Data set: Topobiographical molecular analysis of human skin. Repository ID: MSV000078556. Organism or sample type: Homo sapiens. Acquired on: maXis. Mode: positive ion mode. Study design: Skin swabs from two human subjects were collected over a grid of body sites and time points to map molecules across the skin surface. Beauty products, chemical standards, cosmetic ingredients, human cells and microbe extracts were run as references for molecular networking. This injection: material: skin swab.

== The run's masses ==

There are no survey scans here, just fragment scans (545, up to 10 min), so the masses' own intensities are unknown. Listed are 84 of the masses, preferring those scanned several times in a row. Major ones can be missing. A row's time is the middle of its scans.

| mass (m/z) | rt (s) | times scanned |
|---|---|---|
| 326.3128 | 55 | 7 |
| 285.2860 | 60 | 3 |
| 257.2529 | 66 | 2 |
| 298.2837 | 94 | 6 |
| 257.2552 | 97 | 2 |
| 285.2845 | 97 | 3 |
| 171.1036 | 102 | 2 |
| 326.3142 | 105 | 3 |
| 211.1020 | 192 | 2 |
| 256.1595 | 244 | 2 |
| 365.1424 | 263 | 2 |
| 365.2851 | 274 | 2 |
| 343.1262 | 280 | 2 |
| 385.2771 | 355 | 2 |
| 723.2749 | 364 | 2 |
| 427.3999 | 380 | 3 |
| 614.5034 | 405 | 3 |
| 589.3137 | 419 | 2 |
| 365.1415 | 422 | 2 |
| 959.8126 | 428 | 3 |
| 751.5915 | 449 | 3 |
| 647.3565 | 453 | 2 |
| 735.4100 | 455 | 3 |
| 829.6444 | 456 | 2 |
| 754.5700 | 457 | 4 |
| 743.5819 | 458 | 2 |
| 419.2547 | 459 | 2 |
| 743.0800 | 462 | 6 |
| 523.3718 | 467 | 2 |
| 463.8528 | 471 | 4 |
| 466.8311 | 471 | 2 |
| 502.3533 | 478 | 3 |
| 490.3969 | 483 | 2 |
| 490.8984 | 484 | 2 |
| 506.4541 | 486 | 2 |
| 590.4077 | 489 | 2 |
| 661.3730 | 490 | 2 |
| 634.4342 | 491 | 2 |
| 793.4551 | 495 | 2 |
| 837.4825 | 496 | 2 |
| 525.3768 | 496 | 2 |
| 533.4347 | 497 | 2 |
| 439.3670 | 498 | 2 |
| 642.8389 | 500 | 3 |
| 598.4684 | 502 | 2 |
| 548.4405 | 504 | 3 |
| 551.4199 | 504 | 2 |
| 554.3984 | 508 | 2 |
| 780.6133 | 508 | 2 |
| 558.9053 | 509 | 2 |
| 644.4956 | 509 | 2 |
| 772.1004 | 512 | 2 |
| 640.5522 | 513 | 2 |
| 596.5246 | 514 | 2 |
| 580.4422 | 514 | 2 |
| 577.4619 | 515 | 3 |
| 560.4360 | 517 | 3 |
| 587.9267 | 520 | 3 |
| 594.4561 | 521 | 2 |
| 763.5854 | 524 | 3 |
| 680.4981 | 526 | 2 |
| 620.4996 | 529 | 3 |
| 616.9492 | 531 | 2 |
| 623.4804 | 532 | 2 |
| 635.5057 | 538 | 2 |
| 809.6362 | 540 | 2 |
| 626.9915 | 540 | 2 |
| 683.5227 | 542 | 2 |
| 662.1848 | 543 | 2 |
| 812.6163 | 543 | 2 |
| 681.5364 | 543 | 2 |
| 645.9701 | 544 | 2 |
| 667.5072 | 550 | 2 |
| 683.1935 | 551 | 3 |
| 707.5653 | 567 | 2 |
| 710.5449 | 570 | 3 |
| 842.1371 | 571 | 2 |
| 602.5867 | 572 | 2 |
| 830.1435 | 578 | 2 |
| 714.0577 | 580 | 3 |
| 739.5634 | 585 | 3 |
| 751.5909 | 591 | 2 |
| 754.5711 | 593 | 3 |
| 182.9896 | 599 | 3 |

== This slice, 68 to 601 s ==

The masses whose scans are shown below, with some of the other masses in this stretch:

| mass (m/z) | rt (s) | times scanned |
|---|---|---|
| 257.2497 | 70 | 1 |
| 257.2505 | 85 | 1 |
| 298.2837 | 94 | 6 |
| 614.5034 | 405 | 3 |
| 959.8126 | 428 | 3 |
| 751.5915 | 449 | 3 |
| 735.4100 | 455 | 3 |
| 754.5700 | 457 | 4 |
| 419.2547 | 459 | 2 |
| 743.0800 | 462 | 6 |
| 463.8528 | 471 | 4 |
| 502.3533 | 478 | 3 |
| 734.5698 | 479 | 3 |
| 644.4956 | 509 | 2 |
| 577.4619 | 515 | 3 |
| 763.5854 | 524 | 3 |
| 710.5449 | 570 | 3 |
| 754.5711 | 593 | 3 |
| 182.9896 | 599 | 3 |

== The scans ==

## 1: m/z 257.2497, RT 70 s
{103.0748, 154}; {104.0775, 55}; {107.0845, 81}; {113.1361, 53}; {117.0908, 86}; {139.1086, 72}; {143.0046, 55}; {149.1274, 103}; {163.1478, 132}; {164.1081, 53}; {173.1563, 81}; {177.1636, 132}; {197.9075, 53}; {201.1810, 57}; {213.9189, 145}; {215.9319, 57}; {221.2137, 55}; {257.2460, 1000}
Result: Ion formula probably C16H33O2+.

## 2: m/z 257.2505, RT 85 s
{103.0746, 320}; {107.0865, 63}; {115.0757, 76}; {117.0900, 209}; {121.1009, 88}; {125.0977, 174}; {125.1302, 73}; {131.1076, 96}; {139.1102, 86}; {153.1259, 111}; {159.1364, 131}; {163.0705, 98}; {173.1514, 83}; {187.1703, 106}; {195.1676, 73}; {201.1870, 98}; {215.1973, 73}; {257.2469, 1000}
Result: Ion formula probably C16H33O2+.
Annotated peaks: 257.2469: C16H33O2+ (precursor) | 215.1973: C13H27O2+ loss of C3H6 | 187.1703: C11H23O2+ loss of C5H10 | 159.1364: C9H19O2+ loss of C7H14 | 139.1102: C9H15O+ | 131.1076: C7H15O2+ | 125.1302: C9H17+ | 121.1009: C9H13+ | 117.0900: C6H13O2+ | 115.0757: C6H11O2+ | 107.0865: C8H11+ | 103.0746: C5H11O2+
Chance of each structure for C16H32O2 [M+H]+: Methyl pentadecanoate, CCCCCCCCCCCCCCC(=O)OC, p=12% | none of these, p=88%

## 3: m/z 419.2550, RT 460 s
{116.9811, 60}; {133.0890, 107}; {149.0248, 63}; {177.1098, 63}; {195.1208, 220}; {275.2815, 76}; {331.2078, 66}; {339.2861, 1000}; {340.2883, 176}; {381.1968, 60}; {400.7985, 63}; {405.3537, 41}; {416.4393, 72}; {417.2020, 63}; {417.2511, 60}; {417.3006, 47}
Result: Tentatively the lipid LPA 18:1 (C21H41O7P, [M+H-H2O]+).
Annotated peaks: 339.2861: C21H39O3+ loss of HPO3

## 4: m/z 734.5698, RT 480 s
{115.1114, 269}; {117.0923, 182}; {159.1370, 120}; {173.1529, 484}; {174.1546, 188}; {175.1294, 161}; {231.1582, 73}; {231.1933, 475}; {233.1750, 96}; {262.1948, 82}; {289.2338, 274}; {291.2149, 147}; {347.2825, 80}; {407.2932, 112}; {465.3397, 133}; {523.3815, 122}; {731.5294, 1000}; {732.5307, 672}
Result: Ion formula probably C40H81NO8P+.

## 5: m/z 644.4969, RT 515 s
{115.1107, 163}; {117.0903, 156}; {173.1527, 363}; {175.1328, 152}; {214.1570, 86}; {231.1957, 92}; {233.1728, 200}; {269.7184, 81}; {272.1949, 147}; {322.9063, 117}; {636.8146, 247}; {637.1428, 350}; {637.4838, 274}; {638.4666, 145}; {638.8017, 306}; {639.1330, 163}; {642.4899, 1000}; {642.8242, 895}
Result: Ion formula probably C32H70NO11+.

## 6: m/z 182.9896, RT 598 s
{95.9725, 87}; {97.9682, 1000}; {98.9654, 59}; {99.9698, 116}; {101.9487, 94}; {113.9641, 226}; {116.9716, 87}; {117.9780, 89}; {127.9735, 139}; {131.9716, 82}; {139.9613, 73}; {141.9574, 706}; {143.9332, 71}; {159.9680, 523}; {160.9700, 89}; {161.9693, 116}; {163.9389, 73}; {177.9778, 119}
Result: Reads as inorganic or metal-containing ion.

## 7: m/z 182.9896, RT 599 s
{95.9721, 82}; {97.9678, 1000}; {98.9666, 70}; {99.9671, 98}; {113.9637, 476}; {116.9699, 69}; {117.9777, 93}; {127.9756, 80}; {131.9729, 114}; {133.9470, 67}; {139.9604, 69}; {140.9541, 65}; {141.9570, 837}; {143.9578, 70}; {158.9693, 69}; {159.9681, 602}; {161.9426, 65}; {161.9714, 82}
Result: Reads as inorganic or metal-containing ion.

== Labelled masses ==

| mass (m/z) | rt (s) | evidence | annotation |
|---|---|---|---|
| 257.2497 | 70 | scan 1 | tentatively C16H33O2+ |
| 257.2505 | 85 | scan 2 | tentatively C16H33O2+ |
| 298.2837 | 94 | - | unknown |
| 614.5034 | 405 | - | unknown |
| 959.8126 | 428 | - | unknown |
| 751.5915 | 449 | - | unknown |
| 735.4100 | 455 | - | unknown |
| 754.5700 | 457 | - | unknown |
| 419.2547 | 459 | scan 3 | tentatively LPA 18:1, C21H41O7P [M+H-H2O]+ |
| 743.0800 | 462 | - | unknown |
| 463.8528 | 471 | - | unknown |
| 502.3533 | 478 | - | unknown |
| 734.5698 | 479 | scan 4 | tentatively C40H81NO8P+ |
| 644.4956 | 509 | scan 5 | tentatively C32H70NO11+ |
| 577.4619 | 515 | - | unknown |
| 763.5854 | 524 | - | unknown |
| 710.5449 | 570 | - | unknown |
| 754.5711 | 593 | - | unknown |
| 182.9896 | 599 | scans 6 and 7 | probably an inorganic or metal-containing ion |